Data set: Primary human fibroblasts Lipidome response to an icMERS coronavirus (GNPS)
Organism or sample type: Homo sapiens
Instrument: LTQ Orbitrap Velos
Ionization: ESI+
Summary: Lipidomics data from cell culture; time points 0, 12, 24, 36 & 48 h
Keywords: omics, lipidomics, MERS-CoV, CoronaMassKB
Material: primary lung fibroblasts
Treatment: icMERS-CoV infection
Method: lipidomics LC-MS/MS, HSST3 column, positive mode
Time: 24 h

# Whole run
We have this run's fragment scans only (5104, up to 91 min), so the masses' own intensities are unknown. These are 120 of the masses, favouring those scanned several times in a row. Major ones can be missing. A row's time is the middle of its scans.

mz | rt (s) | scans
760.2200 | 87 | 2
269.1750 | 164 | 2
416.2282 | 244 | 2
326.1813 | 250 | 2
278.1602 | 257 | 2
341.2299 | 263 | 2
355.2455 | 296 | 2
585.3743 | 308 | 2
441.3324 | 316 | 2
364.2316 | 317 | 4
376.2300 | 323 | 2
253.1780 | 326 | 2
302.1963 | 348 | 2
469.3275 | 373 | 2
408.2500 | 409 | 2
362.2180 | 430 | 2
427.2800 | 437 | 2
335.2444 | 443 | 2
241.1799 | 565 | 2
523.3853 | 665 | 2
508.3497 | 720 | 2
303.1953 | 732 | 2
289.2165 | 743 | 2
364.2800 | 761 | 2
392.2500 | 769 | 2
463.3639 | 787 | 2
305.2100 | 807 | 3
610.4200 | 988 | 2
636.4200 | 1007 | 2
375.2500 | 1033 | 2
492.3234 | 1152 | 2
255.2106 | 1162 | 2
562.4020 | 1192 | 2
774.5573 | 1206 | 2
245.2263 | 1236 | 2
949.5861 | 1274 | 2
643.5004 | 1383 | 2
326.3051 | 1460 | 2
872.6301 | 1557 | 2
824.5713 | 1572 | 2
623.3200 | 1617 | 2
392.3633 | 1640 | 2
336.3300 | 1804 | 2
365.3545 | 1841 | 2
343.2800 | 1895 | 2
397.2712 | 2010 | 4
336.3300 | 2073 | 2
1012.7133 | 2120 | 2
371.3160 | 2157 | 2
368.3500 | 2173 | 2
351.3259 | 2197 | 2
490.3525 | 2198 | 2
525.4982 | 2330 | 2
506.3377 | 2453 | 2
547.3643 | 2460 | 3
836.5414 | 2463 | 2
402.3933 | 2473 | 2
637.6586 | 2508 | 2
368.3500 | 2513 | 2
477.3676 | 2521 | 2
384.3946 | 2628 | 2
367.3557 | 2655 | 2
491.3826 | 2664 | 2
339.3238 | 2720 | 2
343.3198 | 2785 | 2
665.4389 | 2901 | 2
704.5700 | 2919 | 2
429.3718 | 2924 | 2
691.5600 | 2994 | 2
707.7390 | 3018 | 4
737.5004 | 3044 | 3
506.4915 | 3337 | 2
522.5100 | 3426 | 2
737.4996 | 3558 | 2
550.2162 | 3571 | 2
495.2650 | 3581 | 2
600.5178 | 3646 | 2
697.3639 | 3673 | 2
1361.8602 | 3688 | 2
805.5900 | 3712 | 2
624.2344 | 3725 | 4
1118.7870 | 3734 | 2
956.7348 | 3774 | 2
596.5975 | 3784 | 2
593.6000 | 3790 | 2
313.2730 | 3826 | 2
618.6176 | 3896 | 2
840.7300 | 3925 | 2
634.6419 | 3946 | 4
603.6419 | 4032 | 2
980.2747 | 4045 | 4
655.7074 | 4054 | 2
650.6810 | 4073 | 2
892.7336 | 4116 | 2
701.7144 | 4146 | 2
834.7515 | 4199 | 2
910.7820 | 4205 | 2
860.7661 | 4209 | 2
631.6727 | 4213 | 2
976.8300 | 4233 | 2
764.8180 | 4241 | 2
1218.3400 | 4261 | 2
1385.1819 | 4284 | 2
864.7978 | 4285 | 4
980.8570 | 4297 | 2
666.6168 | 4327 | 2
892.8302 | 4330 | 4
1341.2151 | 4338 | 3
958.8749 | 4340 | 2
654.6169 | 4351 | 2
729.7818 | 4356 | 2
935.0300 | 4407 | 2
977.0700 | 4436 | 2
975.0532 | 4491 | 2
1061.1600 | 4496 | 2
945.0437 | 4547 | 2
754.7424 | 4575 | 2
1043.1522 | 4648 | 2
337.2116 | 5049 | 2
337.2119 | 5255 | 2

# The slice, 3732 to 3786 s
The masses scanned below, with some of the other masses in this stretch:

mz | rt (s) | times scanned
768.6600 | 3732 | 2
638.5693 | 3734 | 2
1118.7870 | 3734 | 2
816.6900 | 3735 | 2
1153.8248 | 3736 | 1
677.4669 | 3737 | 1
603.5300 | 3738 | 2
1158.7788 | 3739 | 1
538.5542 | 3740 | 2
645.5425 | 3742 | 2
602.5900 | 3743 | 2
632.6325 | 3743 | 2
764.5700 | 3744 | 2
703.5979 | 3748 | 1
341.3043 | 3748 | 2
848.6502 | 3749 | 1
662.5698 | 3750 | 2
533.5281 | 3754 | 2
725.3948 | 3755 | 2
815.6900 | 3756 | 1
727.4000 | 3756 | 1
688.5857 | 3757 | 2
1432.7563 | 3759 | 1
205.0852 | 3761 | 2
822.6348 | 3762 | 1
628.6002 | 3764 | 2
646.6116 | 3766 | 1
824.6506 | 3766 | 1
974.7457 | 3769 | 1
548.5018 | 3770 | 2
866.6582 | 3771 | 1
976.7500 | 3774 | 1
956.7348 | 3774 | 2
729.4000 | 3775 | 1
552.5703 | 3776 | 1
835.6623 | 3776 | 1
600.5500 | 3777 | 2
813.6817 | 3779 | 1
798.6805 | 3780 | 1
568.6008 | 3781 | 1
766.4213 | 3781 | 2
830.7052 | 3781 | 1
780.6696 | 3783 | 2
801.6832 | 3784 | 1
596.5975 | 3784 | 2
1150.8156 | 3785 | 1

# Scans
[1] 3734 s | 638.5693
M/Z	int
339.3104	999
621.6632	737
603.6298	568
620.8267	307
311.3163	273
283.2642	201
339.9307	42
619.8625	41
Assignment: Tentative composition C39H76NO5+. This scan alone may not settle the call.

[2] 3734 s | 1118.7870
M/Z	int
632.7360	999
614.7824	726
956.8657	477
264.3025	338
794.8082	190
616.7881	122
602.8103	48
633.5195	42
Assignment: Ion formula C60H112NO17+; adduct and structure open. This scan alone may not settle the call. Some main peaks are unassigned, so the spectrum may be mixed.

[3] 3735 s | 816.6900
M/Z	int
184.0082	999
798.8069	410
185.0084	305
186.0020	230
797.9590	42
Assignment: A weak lead: SM 41:2;O2, C46H91N2O6P, [M+NH4]+. This scan alone may not settle the call.

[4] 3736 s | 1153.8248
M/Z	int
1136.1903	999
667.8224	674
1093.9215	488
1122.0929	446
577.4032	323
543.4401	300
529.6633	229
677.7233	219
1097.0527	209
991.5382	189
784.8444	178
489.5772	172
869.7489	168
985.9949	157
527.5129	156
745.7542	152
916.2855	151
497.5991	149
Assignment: Tentative composition C60H117N2O18+. Another ion of the same compound would help confirm this.

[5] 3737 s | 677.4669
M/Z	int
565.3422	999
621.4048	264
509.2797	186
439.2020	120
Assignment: Tentative composition C43H66O4P+.
Peaks:
m/z 621.4048 C39H58O4P+
m/z 565.3422 C35H50O4P+
m/z 509.2797 C31H42O4P+
m/z 439.2020 C26H32O4P+

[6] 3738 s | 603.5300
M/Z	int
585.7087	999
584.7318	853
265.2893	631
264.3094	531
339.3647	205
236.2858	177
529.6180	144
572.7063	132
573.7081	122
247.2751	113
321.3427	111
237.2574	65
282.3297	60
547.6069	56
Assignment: Ion formula C39H71O4+; adduct and structure open. This scan alone may not settle the call. Some main peaks are unassigned, so the spectrum may be mixed.

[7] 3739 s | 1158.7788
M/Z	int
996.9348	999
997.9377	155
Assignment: Tentative composition C60H113NNaO18+. This scan alone may not settle the call.

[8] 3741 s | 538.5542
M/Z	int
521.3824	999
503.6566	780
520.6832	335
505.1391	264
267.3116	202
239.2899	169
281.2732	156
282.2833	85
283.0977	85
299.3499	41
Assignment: Tentative composition C35H72NO2+. This scan alone may not settle the call.

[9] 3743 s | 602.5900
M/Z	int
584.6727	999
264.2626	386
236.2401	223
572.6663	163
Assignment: Ion formula C40H76NO2+; adduct and structure open. This scan alone may not settle the call. Some main peaks are unassigned, so the spectrum may be mixed.

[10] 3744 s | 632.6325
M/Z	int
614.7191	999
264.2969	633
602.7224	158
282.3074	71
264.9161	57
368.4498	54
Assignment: Ion formula C42H82NO2+; adduct and structure open. This scan alone may not settle the call. Some main peaks are unassigned, so the spectrum may be mixed.

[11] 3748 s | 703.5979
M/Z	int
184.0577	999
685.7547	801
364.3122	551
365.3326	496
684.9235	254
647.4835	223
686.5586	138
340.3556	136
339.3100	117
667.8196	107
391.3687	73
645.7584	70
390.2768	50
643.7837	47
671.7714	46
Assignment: Ion formula C43H79N2O5+; adduct and structure open. Another ion of the same compound would help confirm this. Some main peaks are unassigned, so the spectrum may be mixed.

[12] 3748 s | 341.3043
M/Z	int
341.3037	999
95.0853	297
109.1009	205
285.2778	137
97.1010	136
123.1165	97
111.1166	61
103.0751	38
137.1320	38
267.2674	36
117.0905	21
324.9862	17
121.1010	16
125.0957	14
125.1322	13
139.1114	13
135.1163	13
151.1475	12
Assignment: Likely formula C21H40O3 ([M+H]+, ion C21H41O3+).
Peaks:
m/z 341.3037 C21H41O3+ precursor
m/z 285.2778 C18H37O2+
m/z 267.2674 C18H35O+
m/z 151.1475 C11H19+
m/z 139.1114 C9H15O+
m/z 137.1320 C10H17+
m/z 135.1163 C10H15+
m/z 125.1322 C9H17+
m/z 125.0957 C8H13O+
m/z 123.1165 C9H15+
m/z 121.1010 C9H13+
m/z 117.0905 C6H13O2+
m/z 111.1166 C8H15+
m/z 109.1009 C8H13+
m/z 103.0751 C5H11O2+
m/z 97.1010 C7H13+
m/z 95.0853 C7H11+

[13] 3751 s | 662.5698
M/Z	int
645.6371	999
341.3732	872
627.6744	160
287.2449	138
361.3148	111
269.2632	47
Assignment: Ion formula C41H76NO5+; adduct and structure open. This scan alone may not settle the call. Some main peaks are unassigned, so the spectrum may be mixed.

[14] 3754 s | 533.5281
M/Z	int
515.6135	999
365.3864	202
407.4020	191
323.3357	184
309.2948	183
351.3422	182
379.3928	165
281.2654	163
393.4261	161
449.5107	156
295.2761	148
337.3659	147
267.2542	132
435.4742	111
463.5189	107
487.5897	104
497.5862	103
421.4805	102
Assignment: Tentative composition C36H69O2+. Some main peaks are unassigned, so the spectrum may be mixed.

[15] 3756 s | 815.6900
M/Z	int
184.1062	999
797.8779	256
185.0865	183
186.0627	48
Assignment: Tentative composition C47H94N2O6P+. The selected precursor is its M+2 isotope peak.

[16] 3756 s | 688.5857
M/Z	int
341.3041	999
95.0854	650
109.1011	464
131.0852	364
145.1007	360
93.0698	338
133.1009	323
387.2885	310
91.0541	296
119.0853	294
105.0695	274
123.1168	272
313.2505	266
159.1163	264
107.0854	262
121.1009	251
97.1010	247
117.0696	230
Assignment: Likely formula C43H74O5 ([M+NH4]+, ion C43H78NO5+). Likely class: Glycerolipids.
Peaks:
m/z 387.2885 C25H39O3+
m/z 341.3041 C21H41O3+
m/z 313.2505 C22H33O+
m/z 159.1163 C12H15+
m/z 145.1007 C11H13+
m/z 133.1009 C10H13+
m/z 131.0852 C10H11+
m/z 123.1168 C9H15+
m/z 121.1009 C9H13+
m/z 119.0853 C9H11+
m/z 117.0696 C9H9+
m/z 109.1011 C8H13+
m/z 107.0854 C8H11+
m/z 105.0695 C8H9+
m/z 97.1010 C7H13+
m/z 95.0854 C7H11+
m/z 93.0698 C7H9+
m/z 91.0541 C7H7+

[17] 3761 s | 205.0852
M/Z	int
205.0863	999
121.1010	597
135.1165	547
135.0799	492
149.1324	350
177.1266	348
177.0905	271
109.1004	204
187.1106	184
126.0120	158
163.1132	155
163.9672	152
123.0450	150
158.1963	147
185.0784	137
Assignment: Ion formula C12H13O3+; adduct and structure open. This scan alone may not settle the call.

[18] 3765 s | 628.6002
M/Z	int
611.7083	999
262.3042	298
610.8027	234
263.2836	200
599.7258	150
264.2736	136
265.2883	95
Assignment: Ion formula C42H78NO2+; adduct and structure open. This scan alone may not settle the call. Some main peaks are unassigned, so the spectrum may be mixed.

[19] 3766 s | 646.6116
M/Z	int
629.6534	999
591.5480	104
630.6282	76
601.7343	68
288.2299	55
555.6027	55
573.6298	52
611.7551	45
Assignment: Tentative composition C42H80NO3+. This scan alone may not settle the call. Some main peaks are unassigned, so the spectrum may be mixed.

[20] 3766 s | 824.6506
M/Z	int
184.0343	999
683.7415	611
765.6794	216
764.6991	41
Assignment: Tentative composition C48H91NO7P+. This scan alone may not settle the call. Some main peaks are unassigned, so the spectrum may be mixed.

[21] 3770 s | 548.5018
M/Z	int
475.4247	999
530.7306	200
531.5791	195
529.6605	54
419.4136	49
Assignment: Tentative composition C35H66NO3+. This scan alone may not settle the call. Some main peaks are unassigned, so the spectrum may be mixed.

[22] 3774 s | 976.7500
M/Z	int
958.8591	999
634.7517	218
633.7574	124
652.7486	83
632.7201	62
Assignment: Tentative composition C54H104NO13+. The selected precursor is its M+2 isotope peak.

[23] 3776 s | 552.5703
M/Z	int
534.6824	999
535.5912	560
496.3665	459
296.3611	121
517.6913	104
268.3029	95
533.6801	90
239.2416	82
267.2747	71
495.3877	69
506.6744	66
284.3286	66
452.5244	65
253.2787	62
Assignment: Tentative composition C36H74NO2+. This scan alone may not settle the call.

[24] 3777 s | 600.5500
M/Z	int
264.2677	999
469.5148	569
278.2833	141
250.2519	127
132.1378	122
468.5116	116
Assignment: Neutral losses: C5H8O4 to 468.5116. Small ions: 132.1378 C7H18NO+.

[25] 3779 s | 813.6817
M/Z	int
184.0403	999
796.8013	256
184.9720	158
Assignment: Likely the lipid SM 42:2;O2 (C47H93N2O6P, [M+H]+). Another ion of the same compound would help confirm this.
Peaks:
m/z 184.0403 C11H6NO2+

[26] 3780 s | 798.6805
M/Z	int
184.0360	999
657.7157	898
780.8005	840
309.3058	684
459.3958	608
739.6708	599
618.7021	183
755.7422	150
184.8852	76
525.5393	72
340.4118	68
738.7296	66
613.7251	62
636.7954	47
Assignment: Tentative composition C47H92NO8+. Another ion of the same compound would help confirm this.

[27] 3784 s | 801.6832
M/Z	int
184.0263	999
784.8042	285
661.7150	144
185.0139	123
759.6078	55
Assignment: Tentative composition C46H94N2O6P+.

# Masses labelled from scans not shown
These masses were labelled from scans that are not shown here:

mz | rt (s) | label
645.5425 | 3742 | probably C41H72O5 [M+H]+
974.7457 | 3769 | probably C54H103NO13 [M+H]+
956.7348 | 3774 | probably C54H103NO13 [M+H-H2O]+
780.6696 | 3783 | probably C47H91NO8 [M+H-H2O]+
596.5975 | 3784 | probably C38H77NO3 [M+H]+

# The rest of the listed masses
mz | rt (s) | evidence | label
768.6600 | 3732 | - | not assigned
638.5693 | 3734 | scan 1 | tentatively C39H76NO5+
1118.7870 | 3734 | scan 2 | probably C60H112NO17+ (the spectrum may be mixed)
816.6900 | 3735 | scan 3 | tentatively SM 41:2;O2, C46H91N2O6P [M+NH4]+
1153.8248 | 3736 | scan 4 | tentatively C60H117N2O18+
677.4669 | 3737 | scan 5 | tentatively C43H66O4P+
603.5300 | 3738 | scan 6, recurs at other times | probably C39H71O4+ (the spectrum may be mixed) (perhaps background, or a peak's tail)
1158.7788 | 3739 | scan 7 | tentatively C60H113NNaO18+
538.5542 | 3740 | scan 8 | tentatively C35H72NO2+
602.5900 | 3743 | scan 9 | probably C40H76NO2+ (the spectrum may be mixed)
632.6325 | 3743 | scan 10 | probably C42H82NO2+ (the spectrum may be mixed)
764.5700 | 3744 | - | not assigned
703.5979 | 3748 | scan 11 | probably C43H79N2O5+ (the spectrum may be mixed)
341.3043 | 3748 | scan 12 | probably C21H40O3 [M+H]+
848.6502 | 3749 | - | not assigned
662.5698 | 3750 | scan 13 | probably C41H76NO5+ (the spectrum may be mixed)
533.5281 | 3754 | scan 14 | tentatively C36H69O2+ (the spectrum may be mixed)
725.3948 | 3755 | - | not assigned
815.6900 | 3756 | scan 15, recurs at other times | perhaps an isotope peak of C47H94N2O6P+ (perhaps background, or a peak's tail)
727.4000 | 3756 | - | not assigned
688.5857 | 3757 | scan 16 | probably C43H74O5 [M+NH4]+
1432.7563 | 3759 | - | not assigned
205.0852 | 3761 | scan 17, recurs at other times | probably C12H13O3+ (perhaps background, or a peak's tail)
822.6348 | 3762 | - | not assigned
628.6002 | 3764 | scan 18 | probably C42H78NO2+ (the spectrum may be mixed)
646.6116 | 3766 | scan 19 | tentatively C42H80NO3+ (the spectrum may be mixed)
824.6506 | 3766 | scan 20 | tentatively C48H91NO7P+ (the spectrum may be mixed)
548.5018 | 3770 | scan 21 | tentatively C35H66NO3+ (the spectrum may be mixed)
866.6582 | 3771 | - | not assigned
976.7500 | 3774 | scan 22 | perhaps an isotope peak of C54H104NO13+
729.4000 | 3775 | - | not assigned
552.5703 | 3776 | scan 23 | tentatively C36H74NO2+
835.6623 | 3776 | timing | probably [M+Na]+ of the molecule that gives 813.6817 (likely SM 42:2;O2)
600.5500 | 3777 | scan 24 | not assigned
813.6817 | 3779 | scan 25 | likely SM 42:2;O2, C47H93N2O6P [M+H]+
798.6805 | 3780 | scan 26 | tentatively C47H92NO8+
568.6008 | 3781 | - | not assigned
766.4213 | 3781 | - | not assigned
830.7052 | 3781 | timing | probably [M+NH4]+ of the molecule that gives 813.6817 (likely SM 42:2;O2)
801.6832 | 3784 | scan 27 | tentatively C46H94N2O6P+
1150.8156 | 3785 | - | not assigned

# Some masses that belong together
- At 3779 s, 3 masses probably come from one molecule, likely SM 42:2;O2 (C47H93N2O6P): 813.6817 [M+H]+, 835.6623 [M+Na]+ and 830.7052 [M+NH4]+.